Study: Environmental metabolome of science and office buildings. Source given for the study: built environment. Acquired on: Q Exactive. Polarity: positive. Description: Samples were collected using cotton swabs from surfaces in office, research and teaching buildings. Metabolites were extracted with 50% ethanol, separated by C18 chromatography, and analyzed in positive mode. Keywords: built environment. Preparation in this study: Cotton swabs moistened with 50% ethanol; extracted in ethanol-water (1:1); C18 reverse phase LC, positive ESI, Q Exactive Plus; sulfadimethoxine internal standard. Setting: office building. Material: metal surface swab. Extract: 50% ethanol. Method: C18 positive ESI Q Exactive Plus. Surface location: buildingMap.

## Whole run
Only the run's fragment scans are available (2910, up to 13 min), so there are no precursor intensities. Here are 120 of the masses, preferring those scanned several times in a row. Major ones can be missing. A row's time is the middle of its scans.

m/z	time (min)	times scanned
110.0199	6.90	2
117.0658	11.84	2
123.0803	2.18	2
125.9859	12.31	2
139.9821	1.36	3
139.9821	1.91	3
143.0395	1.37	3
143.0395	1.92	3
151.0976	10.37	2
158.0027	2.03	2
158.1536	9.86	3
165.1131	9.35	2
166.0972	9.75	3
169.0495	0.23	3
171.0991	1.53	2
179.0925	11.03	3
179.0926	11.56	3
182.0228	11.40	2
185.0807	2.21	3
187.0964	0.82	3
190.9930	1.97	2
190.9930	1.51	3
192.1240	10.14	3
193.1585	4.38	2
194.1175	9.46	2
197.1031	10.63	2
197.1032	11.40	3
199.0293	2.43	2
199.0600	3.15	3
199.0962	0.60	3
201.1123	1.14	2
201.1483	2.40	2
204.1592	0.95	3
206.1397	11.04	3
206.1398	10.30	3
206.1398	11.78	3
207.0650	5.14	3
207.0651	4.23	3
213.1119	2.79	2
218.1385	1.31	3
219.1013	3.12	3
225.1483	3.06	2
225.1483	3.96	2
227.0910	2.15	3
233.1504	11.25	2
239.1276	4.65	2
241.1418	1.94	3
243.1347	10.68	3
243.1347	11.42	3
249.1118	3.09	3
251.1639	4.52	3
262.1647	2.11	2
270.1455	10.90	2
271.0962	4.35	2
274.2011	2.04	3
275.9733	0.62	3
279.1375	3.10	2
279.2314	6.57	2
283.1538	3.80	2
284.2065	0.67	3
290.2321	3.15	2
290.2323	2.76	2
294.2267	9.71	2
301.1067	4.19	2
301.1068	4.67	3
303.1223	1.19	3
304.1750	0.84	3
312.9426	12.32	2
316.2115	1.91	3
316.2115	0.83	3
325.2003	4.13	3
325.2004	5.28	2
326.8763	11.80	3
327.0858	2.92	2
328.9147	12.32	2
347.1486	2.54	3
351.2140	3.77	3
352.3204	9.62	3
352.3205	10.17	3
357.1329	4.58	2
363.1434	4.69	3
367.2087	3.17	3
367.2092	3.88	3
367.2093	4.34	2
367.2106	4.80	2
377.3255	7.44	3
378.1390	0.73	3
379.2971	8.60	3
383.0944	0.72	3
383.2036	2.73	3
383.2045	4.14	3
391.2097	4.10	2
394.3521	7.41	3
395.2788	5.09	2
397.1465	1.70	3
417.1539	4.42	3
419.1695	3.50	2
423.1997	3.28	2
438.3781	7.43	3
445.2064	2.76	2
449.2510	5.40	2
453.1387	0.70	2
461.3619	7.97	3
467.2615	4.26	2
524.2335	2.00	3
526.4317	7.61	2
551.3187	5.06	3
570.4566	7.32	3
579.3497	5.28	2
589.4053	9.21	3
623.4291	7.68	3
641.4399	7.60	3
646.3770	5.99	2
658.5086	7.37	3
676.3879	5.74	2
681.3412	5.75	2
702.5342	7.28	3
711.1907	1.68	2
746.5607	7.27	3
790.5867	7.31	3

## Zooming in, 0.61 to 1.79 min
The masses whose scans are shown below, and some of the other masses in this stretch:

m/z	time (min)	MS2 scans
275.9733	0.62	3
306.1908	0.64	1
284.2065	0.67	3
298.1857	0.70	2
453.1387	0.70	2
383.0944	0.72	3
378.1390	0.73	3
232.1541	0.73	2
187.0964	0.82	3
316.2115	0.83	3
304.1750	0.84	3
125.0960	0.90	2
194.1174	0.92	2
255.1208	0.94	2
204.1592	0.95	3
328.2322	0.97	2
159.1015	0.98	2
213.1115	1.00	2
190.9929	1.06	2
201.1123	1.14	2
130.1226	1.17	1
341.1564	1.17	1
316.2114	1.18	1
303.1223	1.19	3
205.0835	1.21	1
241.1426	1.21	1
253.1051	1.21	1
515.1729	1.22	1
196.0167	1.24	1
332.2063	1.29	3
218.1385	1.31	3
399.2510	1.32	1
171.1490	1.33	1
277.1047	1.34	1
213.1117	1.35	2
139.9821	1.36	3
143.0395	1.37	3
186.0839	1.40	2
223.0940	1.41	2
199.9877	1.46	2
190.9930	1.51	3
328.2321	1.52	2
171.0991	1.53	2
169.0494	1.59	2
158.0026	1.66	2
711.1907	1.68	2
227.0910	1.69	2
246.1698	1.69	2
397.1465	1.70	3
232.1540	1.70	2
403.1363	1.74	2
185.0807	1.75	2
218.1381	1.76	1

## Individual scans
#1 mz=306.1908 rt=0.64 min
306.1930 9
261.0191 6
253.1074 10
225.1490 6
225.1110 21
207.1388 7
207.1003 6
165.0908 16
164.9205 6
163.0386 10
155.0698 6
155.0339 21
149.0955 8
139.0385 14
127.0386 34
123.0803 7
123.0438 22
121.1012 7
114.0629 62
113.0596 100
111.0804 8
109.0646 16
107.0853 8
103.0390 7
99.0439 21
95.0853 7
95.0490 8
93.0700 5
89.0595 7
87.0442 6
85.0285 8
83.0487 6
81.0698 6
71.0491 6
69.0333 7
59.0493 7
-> Tentative composition C14H28NO6+.
Annotated peaks: 59.0493 = C3H7O+ | 69.0333 = C4H5O+ | 71.0491 = C4H7O+ | 81.0698 = C6H9+ | 83.0487 = C5H7O+ | 85.0285 = C4H5O2+ | 87.0442 = C4H7O2+ | 89.0595 = C4H9O2+ | 93.0700 = C7H9+ | 95.0490 = C6H7O+ | 95.0853 = C7H11+ | 99.0439 = C5H7O2+ | 103.0390 = C4H7O3+ | 107.0853 = C8H11+ | 109.0646 = C7H9O+ | 111.0804 = C7H11O+ | 113.0596 = C6H9O2+ | 123.0438 = C7H7O2+ | 123.0803 = C8H11O+ | 127.0386 = C6H7O3+ | 139.0385 = C7H7O3+ | 149.0955 = C10H13O+ | 155.0339 = C7H7O4+ | 155.0698 = C8H11O3+ | 163.0386 = C9H7O3+ | 165.0908 = C10H13O2+ | 225.1110 = C12H17O4+ | 225.1490 = C13H21O3+ | 306.1930 = C14H28NO6+ precursor

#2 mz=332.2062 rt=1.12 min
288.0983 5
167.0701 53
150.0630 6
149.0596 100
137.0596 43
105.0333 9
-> Likely formula C16H26O6 ([M+NH4]+, ion C16H30NO6+). This scan alone may not settle the call.
Annotated peaks: 105.0333 = C7H5O+ | 137.0596 = C8H9O2+ | 149.0596 = C9H9O2+ | 167.0701 = C9H11O3+

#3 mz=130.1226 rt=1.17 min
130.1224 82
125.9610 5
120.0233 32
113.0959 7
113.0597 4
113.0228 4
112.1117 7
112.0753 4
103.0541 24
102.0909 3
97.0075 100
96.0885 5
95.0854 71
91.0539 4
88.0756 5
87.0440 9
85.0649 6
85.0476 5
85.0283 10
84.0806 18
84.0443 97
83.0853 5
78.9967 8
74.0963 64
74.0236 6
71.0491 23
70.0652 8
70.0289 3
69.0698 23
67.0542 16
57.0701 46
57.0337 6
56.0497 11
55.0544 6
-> Composition C7H16NO+; not identified further.
Annotated peaks: 55.0544 = C4H7+ loss of C3H9NO | 56.0497 = C3H6N+ loss of C4H10O | 57.0337 = C3H5O+ loss of C4H11N | 57.0701 = C4H9+ loss of C3H7NO | 67.0542 = C5H7+ | 69.0698 = C5H9+ loss of C2H7NO | 70.0652 = C4H8N+ loss of C3H8O | 71.0491 = C4H7O+ loss of C3H9N | 74.0963 = C4H12N+ loss of C3H4O | 83.0853 = C6H11+ loss of CH5NO | 84.0806 = C5H10N+ loss of C2H6O | 85.0649 = C5H9O+ loss of C2H7N | 88.0756 = C4H10NO+ loss of C3H6 | 95.0854 = C7H11+ loss of H2O + NH3 | 112.1117 = C7H14N+ loss of H2O | 113.0959 = C7H13O+ loss of NH3 | 130.1224 = C7H16NO+ precursor

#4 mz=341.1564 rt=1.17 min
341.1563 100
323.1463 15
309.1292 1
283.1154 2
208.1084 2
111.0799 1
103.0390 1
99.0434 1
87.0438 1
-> Tentative composition C15H26NaO7+.
Possible structures for C15H26O7 [M+Na]+ (probability): COC1OC(CCC2CC3OC(C)(C)OC3O2)C(O)CC1O (12%) | other (88%)
Annotated peaks: 87.0438 = C4H7O2+ | 99.0434 = C5H7O2+ | 103.0390 = C4H7O3+ | 111.0799 = C7H11O+ | 208.1084 = C12H16O3+• | 283.1154 = C12H20NaO6+ loss of C3H6O | 323.1463 = C15H24NaO6+ loss of H2O | 341.1563 = C15H26NaO7+ precursor

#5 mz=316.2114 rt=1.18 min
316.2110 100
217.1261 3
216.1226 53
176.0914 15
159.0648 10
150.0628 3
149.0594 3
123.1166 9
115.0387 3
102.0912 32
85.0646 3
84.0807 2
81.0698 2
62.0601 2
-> Tentatively COC(=O)CCC(=O)OCCN1C(C)(C)CC(O)CC1(C)C (C16H29NO5, [M+H]+).
Possible structures for C16H29NO5 [M+H]+ (probability): COC(=O)CCC(=O)OCCN1C(C)(C)CC(O)CC1(C)C (64%) | C=C(CC(=O)OC)OOCCN1C(C)(C)CC(O)CC1(C)C (6%) | COC(=O)CCC(=O)OCCN1C(C)(C)CCC(O)C1(C)C (3%) | other (27%)
Annotated peaks: 81.0698 = C6H9+ | 84.0807 = C5H10N+ | 85.0646 = C5H9O+ | 102.0912 = C5H12NO+ | 115.0387 = C5H7O3+ | 123.1166 = C9H15+ | 149.0594 = C9H9O2+ | 159.0648 = C7H11O4+ | 176.0914 = C7H14NO4+ | 216.1226 = C10H18NO4+ | 316.2110 = C16H30NO5+ precursor

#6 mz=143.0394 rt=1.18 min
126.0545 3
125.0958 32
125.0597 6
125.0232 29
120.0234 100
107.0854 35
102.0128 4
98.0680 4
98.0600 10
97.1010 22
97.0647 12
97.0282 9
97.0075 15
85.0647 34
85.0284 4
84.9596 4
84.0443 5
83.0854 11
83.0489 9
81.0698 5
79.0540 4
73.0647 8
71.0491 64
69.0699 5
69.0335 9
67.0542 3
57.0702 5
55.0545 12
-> Small ions: 98.0600 C5H8NO+, 97.0647 C6H9O+, 83.0489 C5H7O+, 81.0698 C6H9+, 71.0491 C4H7O+, 69.0699 C5H9+, 69.0335 C4H5O+.

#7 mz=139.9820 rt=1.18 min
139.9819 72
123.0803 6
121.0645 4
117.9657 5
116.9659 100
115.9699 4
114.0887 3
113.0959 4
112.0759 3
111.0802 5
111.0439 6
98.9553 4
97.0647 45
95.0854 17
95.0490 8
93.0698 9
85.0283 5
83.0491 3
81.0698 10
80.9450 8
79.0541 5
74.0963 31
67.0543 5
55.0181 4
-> Unassigned.

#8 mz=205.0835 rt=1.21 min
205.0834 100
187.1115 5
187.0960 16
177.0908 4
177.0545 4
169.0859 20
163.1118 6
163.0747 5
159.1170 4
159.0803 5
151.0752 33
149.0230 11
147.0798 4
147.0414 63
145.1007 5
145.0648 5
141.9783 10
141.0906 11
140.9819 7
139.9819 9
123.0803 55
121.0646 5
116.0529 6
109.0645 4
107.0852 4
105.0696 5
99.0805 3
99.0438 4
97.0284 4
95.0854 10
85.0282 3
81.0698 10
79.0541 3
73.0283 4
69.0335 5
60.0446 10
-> Tentative composition C10H14NaO3+.
Annotated peaks: 69.0335 = C4H5O+ | 73.0283 = C3H5O2+ | 79.0541 = C6H7+ | 81.0698 = C6H9+ | 85.0282 = C4H5O2+ | 95.0854 = C7H11+ | 97.0284 = C5H5O2+ | 99.0438 = C5H7O2+ | 99.0805 = C6H11O+ | 105.0696 = C8H9+ | 107.0852 = C8H11+ loss of C2H3NaO3 | 109.0645 = C7H9O+ loss of C3H5NaO2 | 121.0646 = C8H9O+ loss of C2H5NaO2 | 123.0803 = C8H11O+ loss of C2H3NaO2 | 141.0906 = C8H13O2+ loss of C2HNaO | 145.0648 = C10H9O+ | 147.0414 = C7H8NaO2+ loss of C3H6O | 147.0798 = C10H11O+ | 151.0752 = C9H11O2+ loss of CH3NaO | 163.0747 = C10H11O2+ | 169.0859 = C9H13O3+ loss of CHNa | 205.0834 = C10H14NaO3+ precursor

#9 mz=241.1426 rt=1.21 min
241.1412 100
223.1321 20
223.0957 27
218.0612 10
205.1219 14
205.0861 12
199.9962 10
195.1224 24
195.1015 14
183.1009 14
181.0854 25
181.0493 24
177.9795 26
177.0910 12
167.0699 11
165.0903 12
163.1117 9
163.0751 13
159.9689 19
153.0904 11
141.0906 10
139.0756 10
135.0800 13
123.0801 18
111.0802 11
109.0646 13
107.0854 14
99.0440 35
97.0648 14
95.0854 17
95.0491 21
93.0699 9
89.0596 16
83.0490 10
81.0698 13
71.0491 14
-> Losses from the precursor: H2O to 223.1321, 2 H2O to 205.1219, C2H6O to 195.1015, C6H10O4 to 95.0854. Small ions: 163.1117 C11H15O+, 141.0906 C8H13O2+, 139.0756 C8H11O2+, 135.0800 C9H11O+, 123.0801 C8H11O+, 111.0802 C7H11O+, 109.0646 C7H9O+, 107.0854 C8H11+, 99.0440 C5H7O2+, 97.0648 C6H9O+, 95.0854 C7H11+, 95.0491 C6H7O+, 93.0699 C7H9+, 89.0596 C4H9O2+, 83.0490 C5H7O+, 81.0698 C6H9+, 71.0491 C4H7O+. Often a marker: 89.0596 (polyethylene glycol unit); isomers are possible.

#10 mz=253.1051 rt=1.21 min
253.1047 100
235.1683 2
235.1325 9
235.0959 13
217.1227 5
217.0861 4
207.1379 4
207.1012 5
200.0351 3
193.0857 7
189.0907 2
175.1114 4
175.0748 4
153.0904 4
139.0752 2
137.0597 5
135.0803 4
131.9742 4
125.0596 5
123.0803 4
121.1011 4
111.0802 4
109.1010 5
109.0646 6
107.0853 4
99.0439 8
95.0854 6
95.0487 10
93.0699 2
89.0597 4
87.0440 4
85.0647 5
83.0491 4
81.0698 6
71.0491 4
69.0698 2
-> Tentative composition C11H18NaO5+. Another ion of the same compound would help confirm this.
Annotated peaks: 69.0698 = C5H9+ | 71.0491 = C4H7O+ | 81.0698 = C6H9+ | 83.0491 = C5H7O+ | 85.0647 = C5H9O+ | 87.0440 = C4H7O2+ | 89.0597 = C4H9O2+ | 93.0699 = C7H9+ | 95.0487 = C6H7O+ | 95.0854 = C7H11+ | 99.0439 = C5H7O2+ | 107.0853 = C8H11+ | 109.0646 = C7H9O+ | 109.1010 = C8H13+ | 111.0802 = C7H11O+ | 123.0803 = C8H11O+ | 125.0596 = C7H9O2+ | 135.0803 = C9H11O+ | 137.0597 = C8H9O2+ | 139.0752 = C8H11O2+ | 153.0904 = C9H13O2+ | 175.0748 = C11H11O2+ | 193.0857 = C11H13O3+ | 253.1047 = C11H18NaO5+ precursor

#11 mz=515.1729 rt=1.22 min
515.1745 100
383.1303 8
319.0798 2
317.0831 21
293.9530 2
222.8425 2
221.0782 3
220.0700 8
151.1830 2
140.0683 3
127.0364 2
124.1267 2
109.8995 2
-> Likely formula C21H32O13 ([M+Na]+, ion C21H32NaO13+). This scan alone may not settle the call.
Annotated peaks: 127.0364 = C4H8NaO3+ | 220.0700 = C10H13NaO4+• | 221.0782 = C10H14NaO4+ | 317.0831 = C11H18NaO9+ | 383.1303 = C16H24NaO9+ | 515.1745 = C21H32NaO13+ precursor

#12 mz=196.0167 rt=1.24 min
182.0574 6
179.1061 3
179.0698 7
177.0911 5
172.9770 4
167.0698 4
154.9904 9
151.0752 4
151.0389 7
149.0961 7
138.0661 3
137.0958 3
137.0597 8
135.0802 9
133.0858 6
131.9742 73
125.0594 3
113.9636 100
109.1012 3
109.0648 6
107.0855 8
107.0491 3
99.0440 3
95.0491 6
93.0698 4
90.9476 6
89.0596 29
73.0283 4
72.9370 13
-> Likely iron adduct ion: FeC6H10N3O+.

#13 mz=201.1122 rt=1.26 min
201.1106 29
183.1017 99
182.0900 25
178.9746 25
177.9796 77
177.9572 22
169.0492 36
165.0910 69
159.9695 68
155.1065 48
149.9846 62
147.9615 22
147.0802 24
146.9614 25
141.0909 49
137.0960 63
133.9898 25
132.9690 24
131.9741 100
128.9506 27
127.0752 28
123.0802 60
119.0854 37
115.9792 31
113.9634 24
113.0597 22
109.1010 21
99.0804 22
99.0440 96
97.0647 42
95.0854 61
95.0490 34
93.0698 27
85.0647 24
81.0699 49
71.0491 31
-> Tentative composition C10H17O4+.
Annotated peaks: 71.0491 = C4H7O+ | 81.0699 = C6H9+ | 85.0647 = C5H9O+ | 93.0698 = C7H9+ | 95.0490 = C6H7O+ | 95.0854 = C7H11+ | 97.0647 = C6H9O+ | 99.0440 = C5H7O2+ | 99.0804 = C6H11O+ | 109.1010 = C8H13+ loss of C2H4O4 | 113.0597 = C6H9O2+ loss of C4H8O2 | 119.0854 = C9H11+ | 123.0802 = C8H11O+ loss of C2H6O3 | 127.0752 = C7H11O2+ loss of C3H6O2 | 137.0960 = C9H13O+ loss of CH2O2 + H2O | 141.0909 = C8H13O2+ loss of C2H4O2 | 147.0802 = C10H11O+ loss of 3 H2O | 155.1065 = C9H15O2+ loss of CH2O2 | 165.0910 = C10H13O2+ loss of 2 H2O | 183.1017 = C10H15O3+ loss of H2O | 201.1106 = C10H17O4+ precursor

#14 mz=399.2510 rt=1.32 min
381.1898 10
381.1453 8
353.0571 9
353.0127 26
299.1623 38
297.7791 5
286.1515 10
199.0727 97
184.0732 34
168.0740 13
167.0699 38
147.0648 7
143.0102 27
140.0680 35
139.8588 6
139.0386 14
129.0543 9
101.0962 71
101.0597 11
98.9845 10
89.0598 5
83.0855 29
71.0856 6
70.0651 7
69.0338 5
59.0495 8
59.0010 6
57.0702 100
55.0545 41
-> Candidate ion formulas, none certain: C18H40O7P+ 0.22. Small ions: 139.0386 C7H7O3+, 129.0543 C6H9O3+, 101.0962 C6H13O+, 101.0597 C5H9O2+, 89.0598 C4H9O2+, 83.0855 C6H11+, 71.0856 C5H11+, 70.0651 C4H8N+, 69.0338 C4H5O+, 59.0495 C3H7O+, 57.0702 C4H9+, 55.0545 C4H7+.

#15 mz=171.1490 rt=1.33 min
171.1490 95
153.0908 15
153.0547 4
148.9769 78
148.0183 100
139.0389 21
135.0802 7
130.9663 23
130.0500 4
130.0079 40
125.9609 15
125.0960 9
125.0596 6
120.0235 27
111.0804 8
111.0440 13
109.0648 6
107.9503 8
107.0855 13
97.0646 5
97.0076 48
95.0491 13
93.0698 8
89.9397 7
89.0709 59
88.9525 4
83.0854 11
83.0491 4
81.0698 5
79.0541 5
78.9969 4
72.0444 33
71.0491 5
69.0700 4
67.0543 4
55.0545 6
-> Composition C9H19N2O+; not identified further. This scan alone may not settle the call. Some main peaks are unassigned, so the spectrum may be mixed.

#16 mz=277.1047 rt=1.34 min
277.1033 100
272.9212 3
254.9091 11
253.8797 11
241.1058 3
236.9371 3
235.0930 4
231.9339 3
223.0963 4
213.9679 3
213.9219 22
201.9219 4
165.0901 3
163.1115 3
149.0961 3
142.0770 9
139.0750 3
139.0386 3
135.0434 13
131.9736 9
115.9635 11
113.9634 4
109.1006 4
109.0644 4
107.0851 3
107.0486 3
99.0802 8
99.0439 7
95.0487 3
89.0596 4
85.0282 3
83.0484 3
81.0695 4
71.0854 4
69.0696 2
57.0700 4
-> Likely formula C13H18O5 ([M+Na]+, ion C13H18NaO5+). This scan alone may not settle the call.
Annotated peaks: 57.0700 = C4H9+ | 69.0696 = C5H9+ | 71.0854 = C5H11+ | 81.0695 = C6H9+ | 83.0484 = C5H7O+ | 85.0282 = C4H5O2+ | 89.0596 = C4H9O2+ | 95.0487 = C6H7O+ | 99.0439 = C5H7O2+ | 99.0802 = C6H11O+ | 107.0486 = C7H7O+ | 107.0851 = C8H11+ | 109.0644 = C7H9O+ | 109.1006 = C8H13+ | 135.0434 = C8H7O2+ | 139.0386 = C7H7O3+ | 139.0750 = C8H11O2+ | 142.0770 = C11H10+• | 149.0961 = C10H13O+ | 163.1115 = C11H15O+ | 165.0901 = C10H13O2+ | 223.0963 = C12H15O4+ loss of CH3NaO | 235.0930 = C11H16NaO4+ loss of C2H2O | 277.1033 = C13H18NaO5+ precursor

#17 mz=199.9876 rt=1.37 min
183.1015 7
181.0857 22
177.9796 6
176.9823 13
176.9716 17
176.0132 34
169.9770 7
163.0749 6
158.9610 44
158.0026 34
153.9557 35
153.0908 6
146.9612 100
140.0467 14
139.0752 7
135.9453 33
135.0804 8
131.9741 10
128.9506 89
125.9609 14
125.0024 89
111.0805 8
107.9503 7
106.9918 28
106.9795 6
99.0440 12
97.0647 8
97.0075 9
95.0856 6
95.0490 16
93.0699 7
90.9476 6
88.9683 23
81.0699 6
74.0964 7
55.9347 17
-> Likely iron adduct ion: FeC5H8N2O3+.

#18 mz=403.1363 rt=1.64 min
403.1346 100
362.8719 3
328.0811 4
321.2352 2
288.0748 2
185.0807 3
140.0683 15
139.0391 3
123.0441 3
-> Tentative composition C19H24NaO8+. This scan alone may not settle the call.

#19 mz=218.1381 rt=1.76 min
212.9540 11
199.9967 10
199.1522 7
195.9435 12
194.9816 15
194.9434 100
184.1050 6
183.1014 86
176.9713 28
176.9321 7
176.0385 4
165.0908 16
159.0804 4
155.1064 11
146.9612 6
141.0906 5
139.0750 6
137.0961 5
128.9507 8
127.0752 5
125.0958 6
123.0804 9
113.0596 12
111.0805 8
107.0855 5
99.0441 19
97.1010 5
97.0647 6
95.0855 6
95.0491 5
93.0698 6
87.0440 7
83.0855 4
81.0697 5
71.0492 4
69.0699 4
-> Likely formula C10H16O4 ([M+NH4]+, ion C10H20NO4+).

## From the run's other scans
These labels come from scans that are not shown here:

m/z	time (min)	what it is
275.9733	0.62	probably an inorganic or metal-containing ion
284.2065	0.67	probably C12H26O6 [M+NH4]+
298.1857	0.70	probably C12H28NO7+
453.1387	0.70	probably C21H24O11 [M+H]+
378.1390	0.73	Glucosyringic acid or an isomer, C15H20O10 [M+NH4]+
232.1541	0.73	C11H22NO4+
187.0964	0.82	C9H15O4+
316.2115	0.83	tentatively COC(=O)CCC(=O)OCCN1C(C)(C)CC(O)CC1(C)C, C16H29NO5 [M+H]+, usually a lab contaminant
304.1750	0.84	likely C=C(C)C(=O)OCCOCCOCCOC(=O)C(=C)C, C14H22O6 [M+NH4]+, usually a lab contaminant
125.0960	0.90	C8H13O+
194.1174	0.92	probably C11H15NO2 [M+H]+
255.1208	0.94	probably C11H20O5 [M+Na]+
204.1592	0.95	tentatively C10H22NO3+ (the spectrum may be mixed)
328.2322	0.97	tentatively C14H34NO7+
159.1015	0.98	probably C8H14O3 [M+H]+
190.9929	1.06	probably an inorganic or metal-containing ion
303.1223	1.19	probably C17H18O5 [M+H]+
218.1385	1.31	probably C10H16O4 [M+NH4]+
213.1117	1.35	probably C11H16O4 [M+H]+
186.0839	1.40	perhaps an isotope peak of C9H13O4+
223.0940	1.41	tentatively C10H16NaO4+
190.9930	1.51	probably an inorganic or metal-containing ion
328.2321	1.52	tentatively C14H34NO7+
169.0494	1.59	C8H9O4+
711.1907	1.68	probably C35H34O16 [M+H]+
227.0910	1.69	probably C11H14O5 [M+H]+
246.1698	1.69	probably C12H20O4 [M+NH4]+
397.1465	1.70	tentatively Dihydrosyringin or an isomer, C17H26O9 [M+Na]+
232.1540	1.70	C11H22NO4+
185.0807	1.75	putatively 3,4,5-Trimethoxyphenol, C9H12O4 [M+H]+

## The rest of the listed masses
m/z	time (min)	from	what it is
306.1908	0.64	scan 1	tentatively C14H28NO6+
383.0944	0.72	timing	probably [M+Na]+ of the molecule that gives 378.1390 (Glucosyringic acid or an isomer)
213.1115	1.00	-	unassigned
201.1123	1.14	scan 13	tentatively C10H17O4+
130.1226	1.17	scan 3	C7H16NO+
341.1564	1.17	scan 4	tentatively C15H26NaO7+
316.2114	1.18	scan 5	tentatively COC(=O)CCC(=O)OCCN1C(C)(C)CC(O)CC1(C)C, C16H29NO5 [M+H]+, usually a lab contaminant
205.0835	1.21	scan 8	tentatively C10H14NaO3+
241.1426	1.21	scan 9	unassigned
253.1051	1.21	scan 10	tentatively C11H18NaO5+
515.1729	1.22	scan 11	probably C21H32O13 [M+Na]+
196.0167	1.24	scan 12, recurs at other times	probably an iron adduct ion (perhaps background, or a peak's tail)
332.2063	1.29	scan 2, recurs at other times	probably C16H26O6 [M+NH4]+ (perhaps background, or a peak's tail)
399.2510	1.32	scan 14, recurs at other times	unassigned (perhaps background, or a peak's tail)
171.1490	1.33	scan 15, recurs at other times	probably C9H19N2O+ (the spectrum may be mixed) (perhaps background, or a peak's tail)
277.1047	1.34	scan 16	probably C13H18O5 [M+Na]+
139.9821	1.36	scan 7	unassigned
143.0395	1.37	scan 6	unassigned
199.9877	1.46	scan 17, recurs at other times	probably an iron adduct ion (perhaps background, or a peak's tail)
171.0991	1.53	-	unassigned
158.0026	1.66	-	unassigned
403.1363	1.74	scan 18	tentatively C19H24NaO8+
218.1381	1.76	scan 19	probably C10H16O4 [M+NH4]+

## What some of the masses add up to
- At 0.73 min, 2 masses probably come from one molecule, Glucosyringic acid or an isomer (C15H20O10): 378.1390 [M+NH4]+ and 383.0944 [M+Na]+.